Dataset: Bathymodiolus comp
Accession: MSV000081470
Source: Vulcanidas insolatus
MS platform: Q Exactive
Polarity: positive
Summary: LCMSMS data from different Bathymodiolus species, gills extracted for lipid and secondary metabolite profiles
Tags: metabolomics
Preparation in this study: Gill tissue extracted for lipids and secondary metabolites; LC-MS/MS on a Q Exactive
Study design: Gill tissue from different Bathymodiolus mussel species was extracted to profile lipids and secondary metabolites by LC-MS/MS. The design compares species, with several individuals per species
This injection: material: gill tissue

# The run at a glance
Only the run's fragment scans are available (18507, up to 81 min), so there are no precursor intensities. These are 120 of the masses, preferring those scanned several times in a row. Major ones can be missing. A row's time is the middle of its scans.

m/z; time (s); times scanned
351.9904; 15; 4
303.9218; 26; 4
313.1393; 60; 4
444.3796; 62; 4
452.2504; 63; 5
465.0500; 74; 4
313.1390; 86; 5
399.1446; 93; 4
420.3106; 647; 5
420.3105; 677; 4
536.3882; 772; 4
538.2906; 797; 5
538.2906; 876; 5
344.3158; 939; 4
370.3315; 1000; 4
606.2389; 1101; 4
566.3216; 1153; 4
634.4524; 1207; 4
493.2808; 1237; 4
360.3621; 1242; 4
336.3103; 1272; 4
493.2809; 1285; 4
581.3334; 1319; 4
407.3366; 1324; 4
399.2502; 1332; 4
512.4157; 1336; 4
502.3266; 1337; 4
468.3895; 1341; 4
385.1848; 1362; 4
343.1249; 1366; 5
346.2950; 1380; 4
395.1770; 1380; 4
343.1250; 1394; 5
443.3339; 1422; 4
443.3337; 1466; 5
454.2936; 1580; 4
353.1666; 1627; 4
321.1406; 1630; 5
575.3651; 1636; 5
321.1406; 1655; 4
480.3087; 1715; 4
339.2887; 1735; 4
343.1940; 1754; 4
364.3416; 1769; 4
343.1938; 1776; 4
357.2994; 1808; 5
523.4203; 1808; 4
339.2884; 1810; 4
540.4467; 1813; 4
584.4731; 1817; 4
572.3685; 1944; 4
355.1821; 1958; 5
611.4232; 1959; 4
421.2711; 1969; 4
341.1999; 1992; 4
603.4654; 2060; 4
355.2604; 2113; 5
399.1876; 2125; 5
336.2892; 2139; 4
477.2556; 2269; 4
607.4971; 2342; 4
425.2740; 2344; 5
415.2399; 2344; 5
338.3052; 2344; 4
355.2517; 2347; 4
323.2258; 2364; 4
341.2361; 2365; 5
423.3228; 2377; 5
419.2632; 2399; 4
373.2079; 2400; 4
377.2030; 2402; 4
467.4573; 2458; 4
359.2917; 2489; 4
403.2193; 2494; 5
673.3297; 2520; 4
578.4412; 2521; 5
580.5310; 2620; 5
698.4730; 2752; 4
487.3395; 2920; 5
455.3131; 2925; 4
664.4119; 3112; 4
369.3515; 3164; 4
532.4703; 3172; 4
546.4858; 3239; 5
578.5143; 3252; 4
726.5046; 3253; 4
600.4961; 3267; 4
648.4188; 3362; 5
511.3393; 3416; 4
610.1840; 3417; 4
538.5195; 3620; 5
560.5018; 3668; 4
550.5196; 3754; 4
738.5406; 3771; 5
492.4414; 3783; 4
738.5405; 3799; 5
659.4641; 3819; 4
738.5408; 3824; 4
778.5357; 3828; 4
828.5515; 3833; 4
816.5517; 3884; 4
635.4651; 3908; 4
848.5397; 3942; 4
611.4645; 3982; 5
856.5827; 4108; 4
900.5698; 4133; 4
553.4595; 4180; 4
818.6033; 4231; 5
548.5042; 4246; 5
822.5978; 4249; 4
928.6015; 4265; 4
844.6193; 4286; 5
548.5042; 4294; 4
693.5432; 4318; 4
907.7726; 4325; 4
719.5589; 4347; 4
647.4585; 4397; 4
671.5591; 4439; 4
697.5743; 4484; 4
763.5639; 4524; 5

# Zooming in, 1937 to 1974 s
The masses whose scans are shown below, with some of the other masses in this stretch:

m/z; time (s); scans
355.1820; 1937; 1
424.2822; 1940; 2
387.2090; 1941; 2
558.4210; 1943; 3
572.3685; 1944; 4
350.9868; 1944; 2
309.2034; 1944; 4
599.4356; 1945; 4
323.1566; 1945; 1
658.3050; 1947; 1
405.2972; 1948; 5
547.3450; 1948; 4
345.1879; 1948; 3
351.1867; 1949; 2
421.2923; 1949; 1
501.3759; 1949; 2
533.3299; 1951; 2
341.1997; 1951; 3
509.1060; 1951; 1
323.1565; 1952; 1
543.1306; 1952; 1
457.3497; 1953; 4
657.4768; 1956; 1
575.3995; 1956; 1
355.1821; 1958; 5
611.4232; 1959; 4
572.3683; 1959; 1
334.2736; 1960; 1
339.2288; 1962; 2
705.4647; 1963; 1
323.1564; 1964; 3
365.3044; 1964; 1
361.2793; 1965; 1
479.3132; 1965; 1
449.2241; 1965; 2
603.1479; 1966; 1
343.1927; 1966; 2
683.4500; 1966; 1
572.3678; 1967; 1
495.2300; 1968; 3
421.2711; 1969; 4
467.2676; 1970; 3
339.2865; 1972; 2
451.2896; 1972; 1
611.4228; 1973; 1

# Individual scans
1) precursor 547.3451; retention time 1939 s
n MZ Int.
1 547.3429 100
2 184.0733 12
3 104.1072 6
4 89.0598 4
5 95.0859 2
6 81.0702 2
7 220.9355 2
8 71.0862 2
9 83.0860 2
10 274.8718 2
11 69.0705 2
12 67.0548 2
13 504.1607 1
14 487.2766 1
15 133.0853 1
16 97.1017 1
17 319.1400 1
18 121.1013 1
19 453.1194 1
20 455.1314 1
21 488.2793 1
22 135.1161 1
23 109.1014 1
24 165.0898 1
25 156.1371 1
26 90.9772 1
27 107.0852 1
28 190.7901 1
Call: By mass alone: 121.1013 C9H13+, 109.1014 C8H13+, 104.1072 C5H14NO+, 97.1017 C7H13+, 95.0859 C7H11+, 89.0598 C4H9O2+, 83.0860 C6H11+, 81.0702 C6H9+, 71.0862 C5H11+, 69.0705 C5H9+, 67.0548 C5H7+.

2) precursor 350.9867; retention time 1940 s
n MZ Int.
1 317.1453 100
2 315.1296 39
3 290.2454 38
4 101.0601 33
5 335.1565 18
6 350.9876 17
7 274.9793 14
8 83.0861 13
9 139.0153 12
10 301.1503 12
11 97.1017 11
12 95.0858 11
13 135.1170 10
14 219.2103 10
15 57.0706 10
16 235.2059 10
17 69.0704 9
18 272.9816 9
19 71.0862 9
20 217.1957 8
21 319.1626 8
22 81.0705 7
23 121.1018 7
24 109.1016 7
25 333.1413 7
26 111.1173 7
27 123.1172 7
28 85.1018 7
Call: By mass alone: 135.1170 C10H15+, 123.1172 C9H15+, 121.1018 C9H13+, 111.1173 C8H15+, 109.1016 C8H13+, 101.0601 C5H9O2+, 97.1017 C7H13+, 95.0858 C7H11+, 85.1018 C6H13+, 83.0861 C6H11+, 81.0705 C6H9+, 71.0862 C5H11+, 69.0704 C5H9+, 57.0706 C4H9+.

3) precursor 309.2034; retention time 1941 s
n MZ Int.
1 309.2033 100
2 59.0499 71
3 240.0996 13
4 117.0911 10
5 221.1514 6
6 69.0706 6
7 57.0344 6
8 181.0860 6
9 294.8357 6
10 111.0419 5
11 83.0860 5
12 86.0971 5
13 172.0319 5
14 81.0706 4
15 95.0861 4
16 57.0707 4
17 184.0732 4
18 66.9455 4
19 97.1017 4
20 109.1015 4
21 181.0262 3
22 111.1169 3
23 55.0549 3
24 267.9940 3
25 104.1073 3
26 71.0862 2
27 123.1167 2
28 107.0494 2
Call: C16H30NaO4+; most likely C16H30O4 as [M+Na]+. No structure assigned. Confidence 0.80.
Possible structures for C16H30O4 [M+Na]+ (probability): 3-butanoyloxydodecanoic acid, CCCCCCCCCC(CC(=O)O)OC(=O)CCC (0.15); CCCCCCCCCCC(OC(=O)CCC)C(=O)O (in silico) (0.03); none of these (0.82)
Peaks: 309.2033: C16H30NaO4+ precursor; 221.1514: C12H22NaO2+ (C4H8O2 lost); 117.0911: C6H13O2+; 111.1169: C8H15+; 111.0419: C4H8NaO2+; 109.1015: C8H13+; 97.1017: C7H13+; 95.0861: C7H11+; 83.0860: C6H11+; 81.0706: C6H9+; 69.0706: C5H9+; 59.0499: C3H7O+; 57.0707: C4H9+; 57.0344: C3H5O+; 55.0549: C4H7+

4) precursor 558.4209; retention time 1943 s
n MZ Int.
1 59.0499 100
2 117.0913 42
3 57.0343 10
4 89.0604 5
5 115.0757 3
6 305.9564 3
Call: [M+NH4]+ of C27H56O10; best candidate, uncertain: PPG (9), CC(O)COC(C)COC(C)COC(C)COC(C)COC(C)COC(C)COC(C)COC(C)CO. Confidence 0.58.
Possible structures for C27H56O10 [M+NH4]+ (probability): PPG (9), CC(O)COC(C)COC(C)COC(C)COC(C)COC(C)COC(C)COC(C)COC(C)CO (0.58); none of these (0.42)
Peaks: 117.0913: C6H13O2+; 89.0604: C4H9O2+; 59.0499: C3H7O+; 57.0343: C3H5O+

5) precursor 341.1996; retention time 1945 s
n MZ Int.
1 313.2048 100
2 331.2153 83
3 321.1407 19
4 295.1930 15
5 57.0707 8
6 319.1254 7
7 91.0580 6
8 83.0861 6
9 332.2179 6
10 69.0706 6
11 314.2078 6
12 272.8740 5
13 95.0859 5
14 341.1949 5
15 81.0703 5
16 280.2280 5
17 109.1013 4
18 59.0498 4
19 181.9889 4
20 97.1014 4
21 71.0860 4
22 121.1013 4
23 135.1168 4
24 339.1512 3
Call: Precursor loses CO to 313.2048. By mass alone: 95.0859 C7H11+, 83.0861 C6H11+, 81.0703 C6H9+, 69.0706 C5H9+.

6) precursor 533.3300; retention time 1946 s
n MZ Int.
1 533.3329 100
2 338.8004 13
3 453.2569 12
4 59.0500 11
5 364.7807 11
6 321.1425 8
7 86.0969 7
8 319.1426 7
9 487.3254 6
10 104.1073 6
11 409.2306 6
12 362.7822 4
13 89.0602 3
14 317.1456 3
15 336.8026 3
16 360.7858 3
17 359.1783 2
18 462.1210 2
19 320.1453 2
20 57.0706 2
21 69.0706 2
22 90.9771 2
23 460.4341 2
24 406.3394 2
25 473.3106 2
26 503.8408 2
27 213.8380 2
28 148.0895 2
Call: Best ion formula, uncertain: C23H45N6O8+. This spectrum alone may not be enough to confirm it.

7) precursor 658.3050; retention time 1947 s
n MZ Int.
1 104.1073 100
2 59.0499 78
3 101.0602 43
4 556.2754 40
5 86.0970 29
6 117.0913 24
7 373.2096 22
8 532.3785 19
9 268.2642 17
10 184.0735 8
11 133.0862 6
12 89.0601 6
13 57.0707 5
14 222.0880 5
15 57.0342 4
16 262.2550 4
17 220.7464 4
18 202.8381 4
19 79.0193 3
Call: By mass alone: 133.0862 C6H13O3+, 117.0913 C6H13O2+, 104.1073 C5H14NO+, 101.0602 C5H9O2+, 89.0601 C4H9O2+, 86.0970 C5H12N+.

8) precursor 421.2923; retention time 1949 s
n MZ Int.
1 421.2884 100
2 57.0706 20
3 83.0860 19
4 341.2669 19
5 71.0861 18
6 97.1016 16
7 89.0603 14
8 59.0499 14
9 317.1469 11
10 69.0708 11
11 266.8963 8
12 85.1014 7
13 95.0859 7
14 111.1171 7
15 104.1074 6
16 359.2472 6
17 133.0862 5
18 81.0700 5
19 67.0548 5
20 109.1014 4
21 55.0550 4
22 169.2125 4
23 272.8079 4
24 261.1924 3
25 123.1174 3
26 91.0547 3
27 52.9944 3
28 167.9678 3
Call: By mass alone: 133.0862 C6H13O3+, 123.1174 C9H15+, 111.1171 C8H15+, 109.1014 C8H13+, 104.1074 C5H14NO+, 97.1016 C7H13+, 95.0859 C7H11+, 91.0547 C7H7+, 89.0603 C4H9O2+, 85.1014 C6H13+, 83.0860 C6H11+, 81.0700 C6H9+, 71.0861 C5H11+, 67.0548 C5H7+, 57.0706 C4H9+.

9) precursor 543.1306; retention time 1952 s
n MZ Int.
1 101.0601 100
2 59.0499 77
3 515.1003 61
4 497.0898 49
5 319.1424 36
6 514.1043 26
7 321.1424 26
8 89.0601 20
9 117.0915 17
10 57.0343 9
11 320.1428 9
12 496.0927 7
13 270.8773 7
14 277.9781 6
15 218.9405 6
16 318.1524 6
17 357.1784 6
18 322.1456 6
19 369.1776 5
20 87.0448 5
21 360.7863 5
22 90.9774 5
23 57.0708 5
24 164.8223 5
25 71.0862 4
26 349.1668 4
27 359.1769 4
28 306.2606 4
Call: Precursor loses C2H4 to 515.1003, C2H6O to 497.0898. By mass alone: 117.0915 C6H13O2+, 101.0601 C5H9O2+, 89.0601 C4H9O2+, 87.0448 C4H7O2+.

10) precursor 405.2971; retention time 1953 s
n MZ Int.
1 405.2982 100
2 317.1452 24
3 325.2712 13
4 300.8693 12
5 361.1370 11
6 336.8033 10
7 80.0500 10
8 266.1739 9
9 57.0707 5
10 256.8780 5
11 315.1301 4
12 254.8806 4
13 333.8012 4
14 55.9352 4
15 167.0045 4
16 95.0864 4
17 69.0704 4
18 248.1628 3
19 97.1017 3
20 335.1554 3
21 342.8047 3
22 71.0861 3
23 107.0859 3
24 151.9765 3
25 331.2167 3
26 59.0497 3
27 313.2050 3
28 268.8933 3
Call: Best ion formula, uncertain: C23H42NaO4+. Another ion of the same compound would help confirm this.

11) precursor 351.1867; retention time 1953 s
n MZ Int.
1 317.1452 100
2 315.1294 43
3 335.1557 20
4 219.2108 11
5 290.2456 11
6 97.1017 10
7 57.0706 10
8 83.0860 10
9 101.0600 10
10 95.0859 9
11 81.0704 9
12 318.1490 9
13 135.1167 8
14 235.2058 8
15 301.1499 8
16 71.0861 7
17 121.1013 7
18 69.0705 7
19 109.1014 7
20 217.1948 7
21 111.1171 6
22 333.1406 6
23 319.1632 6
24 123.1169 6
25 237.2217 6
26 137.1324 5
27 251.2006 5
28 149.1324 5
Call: By mass alone: 149.1324 C11H17+, 137.1324 C10H17+, 135.1167 C10H15+, 123.1169 C9H15+, 121.1013 C9H13+, 111.1171 C8H15+, 109.1014 C8H13+, 101.0600 C5H9O2+, 97.1017 C7H13+, 95.0859 C7H11+, 83.0860 C6H11+, 81.0704 C6H9+, 71.0861 C5H11+, 69.0705 C5H9+.

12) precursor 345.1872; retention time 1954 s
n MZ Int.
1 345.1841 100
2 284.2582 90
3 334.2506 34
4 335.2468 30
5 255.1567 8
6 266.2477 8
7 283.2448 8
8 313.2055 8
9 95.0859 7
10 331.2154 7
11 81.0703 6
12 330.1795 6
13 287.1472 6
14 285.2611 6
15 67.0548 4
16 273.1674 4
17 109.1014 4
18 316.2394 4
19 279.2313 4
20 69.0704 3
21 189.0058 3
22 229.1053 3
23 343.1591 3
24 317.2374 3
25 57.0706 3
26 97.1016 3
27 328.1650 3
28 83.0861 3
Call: By mass alone: 95.0859 C7H11+, 81.0703 C6H9+.

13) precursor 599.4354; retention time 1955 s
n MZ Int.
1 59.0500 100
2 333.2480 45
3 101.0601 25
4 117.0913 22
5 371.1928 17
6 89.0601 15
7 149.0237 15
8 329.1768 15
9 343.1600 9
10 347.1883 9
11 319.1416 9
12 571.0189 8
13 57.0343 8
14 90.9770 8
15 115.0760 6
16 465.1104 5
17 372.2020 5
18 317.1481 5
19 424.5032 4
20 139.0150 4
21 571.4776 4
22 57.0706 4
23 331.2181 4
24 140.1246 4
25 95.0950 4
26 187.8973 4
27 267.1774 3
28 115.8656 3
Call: [M+H]+ of C30H62O11; a weak lead is CC(O)COC(C)COC(C)COC(C)COC(C)COCC(C)OCC(C)OCC(C)OCC(C)OCC(C)O or something close to it. Confidence 0.51.
Peaks: 371.1928: C15H31O10+; 343.1600: C13H27O10+; 149.0237: C8H5O3+; 117.0913: C6H13O2+; 115.0760: C6H11O2+; 101.0601: C5H9O2+; 89.0601: C4H9O2+; 59.0500: C3H7O+; 57.0706: C4H9+; 57.0343: C3H5O+

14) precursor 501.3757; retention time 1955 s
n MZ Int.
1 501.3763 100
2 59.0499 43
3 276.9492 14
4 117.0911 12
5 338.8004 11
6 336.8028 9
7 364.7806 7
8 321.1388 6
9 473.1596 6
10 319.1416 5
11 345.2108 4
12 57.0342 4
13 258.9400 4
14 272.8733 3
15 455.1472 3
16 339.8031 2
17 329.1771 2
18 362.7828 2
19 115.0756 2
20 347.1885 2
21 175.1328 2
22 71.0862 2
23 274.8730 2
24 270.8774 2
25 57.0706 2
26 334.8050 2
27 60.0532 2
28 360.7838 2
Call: By mass alone: 117.0911 C6H13O2+, 57.0342 C3H5O+.

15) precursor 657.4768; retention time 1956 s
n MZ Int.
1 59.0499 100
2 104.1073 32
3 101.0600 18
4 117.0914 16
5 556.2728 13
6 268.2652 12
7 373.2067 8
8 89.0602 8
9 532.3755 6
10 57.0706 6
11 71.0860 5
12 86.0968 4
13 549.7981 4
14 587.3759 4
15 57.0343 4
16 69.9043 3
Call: Likely PPG (11), CC(O)COC(C)COC(C)COC(C)COC(C)COC(C)COC(C)COC(C)COC(C)COC(C)COC(C)CO or a close isomer (C33H68O12, [M+H]+). Confidence 0.88.
Possible structures for C33H68O12 [M+H]+ (probability): PPG (11), CC(O)COC(C)COC(C)COC(C)COC(C)COC(C)COC(C)COC(C)COC(C)COC(C)COC(C)CO (0.38); none of these (0.62)
Peaks: 117.0914: C6H13O2+; 101.0600: C5H9O2+; 89.0602: C4H9O2+; 71.0860: C5H11+; 59.0499: C3H7O+; 57.0706: C4H9+

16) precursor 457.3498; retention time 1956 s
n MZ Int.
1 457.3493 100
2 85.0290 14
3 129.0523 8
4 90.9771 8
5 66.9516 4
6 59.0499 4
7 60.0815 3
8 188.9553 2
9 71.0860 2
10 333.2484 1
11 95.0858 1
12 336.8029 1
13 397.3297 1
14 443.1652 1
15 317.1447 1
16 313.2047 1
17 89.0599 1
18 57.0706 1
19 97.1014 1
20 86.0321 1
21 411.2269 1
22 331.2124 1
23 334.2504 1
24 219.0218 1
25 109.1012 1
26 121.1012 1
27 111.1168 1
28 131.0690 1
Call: By mass alone: 97.1014 C7H13+, 95.0858 C7H11+, 89.0599 C4H9O2+, 85.0290 C4H5O2+, 71.0860 C5H11+, 60.0815 C3H10N+, 59.0499 C3H7O+, 57.0706 C4H9+.

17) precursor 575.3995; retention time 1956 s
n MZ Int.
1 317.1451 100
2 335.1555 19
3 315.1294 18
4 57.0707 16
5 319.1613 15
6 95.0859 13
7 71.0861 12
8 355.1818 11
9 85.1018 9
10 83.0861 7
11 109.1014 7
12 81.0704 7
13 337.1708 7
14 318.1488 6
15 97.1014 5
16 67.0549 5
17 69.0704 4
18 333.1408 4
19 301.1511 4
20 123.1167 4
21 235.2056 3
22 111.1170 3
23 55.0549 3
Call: By mass alone: 109.1014 C8H13+, 95.0859 C7H11+, 85.1018 C6H13+, 83.0861 C6H11+, 81.0704 C6H9+, 71.0861 C5H11+.

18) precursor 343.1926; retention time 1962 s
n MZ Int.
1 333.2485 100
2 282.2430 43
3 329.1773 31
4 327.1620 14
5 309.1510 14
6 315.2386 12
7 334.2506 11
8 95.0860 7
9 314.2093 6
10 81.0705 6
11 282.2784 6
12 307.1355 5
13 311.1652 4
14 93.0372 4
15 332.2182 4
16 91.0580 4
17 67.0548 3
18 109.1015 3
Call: By mass alone: 95.0860 C7H11+, 81.0705 C6H9+.

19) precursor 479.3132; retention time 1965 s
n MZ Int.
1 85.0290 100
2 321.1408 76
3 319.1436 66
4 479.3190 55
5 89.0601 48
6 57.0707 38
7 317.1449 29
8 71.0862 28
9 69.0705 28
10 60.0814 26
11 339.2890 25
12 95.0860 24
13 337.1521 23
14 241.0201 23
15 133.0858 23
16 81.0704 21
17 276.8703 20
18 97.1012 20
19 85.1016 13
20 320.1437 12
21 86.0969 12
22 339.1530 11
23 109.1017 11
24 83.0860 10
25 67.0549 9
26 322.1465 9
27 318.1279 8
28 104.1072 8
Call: By mass alone: 109.1017 C8H13+, 104.1072 C5H14NO+, 97.1012 C7H13+, 95.0860 C7H11+, 89.0601 C4H9O2+, 86.0969 C5H12N+, 85.1016 C6H13+, 85.0290 C4H5O2+, 83.0860 C6H11+, 81.0704 C6H9+, 71.0862 C5H11+, 69.0705 C5H9+, 67.0549 C5H7+, 60.0814 C3H10N+.

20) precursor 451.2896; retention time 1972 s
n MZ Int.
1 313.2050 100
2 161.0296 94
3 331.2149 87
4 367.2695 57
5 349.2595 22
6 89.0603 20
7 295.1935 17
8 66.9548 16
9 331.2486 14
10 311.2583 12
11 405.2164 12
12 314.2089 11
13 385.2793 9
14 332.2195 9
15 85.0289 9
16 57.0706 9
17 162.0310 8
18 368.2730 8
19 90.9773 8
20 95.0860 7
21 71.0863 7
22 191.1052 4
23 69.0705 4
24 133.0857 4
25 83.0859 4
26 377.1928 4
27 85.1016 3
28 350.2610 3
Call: By mass alone: 95.0860 C7H11+, 89.0603 C4H9O2+, 85.0289 C4H5O2+, 71.0863 C5H11+.

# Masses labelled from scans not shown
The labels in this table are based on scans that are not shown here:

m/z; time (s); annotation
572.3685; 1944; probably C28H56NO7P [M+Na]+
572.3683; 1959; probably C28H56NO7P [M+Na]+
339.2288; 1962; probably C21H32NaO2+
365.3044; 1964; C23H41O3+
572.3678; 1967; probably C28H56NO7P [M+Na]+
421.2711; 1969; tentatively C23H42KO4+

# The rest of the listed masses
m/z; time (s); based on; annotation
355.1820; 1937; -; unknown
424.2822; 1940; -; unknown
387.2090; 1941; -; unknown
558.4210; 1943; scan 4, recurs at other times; tentatively PPG (9), C27H56O10 [M+NH4]+, usually a lab contaminant (perhaps background, or a peak's tail)
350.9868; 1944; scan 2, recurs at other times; unknown (perhaps background, or a peak's tail)
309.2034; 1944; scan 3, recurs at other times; probably C16H30O4 [M+Na]+ (perhaps background, or a peak's tail)
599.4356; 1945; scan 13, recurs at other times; tentatively CC(O)COC(C)COC(C)COC(C)COC(C)COCC(C)OCC(C)OCC(C)OCC(C)OCC(C)O or an isomer, C30H62O11 [M+H]+, usually a lab contaminant (perhaps background, or a peak's tail)
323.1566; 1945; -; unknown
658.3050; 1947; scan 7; unknown
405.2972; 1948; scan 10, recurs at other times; tentatively C23H42NaO4+ (perhaps background, or a peak's tail)
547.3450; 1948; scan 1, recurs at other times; unknown (perhaps background, or a peak's tail)
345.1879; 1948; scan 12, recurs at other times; unknown (perhaps background, or a peak's tail)
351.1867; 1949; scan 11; unknown
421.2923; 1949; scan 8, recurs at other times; unknown (perhaps background, or a peak's tail)
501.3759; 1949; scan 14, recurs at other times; unknown (perhaps background, or a peak's tail)
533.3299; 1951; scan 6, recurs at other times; tentatively C23H45N6O8+ (perhaps background, or a peak's tail)
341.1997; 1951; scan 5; unknown
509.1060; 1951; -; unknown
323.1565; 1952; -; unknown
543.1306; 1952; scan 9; unknown
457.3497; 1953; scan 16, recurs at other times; unknown (perhaps background, or a peak's tail)
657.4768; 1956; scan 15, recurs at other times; likely PPG (11) or an isomer, C33H68O12 [M+H]+, usually a lab contaminant (perhaps background, or a peak's tail)
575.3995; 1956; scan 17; unknown
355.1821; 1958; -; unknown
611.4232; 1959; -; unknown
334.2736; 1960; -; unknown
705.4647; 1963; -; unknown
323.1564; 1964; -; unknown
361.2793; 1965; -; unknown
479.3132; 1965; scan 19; unknown
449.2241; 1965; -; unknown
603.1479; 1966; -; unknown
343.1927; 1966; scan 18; unknown
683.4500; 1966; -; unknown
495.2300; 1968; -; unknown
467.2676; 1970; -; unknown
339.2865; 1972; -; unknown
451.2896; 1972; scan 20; unknown
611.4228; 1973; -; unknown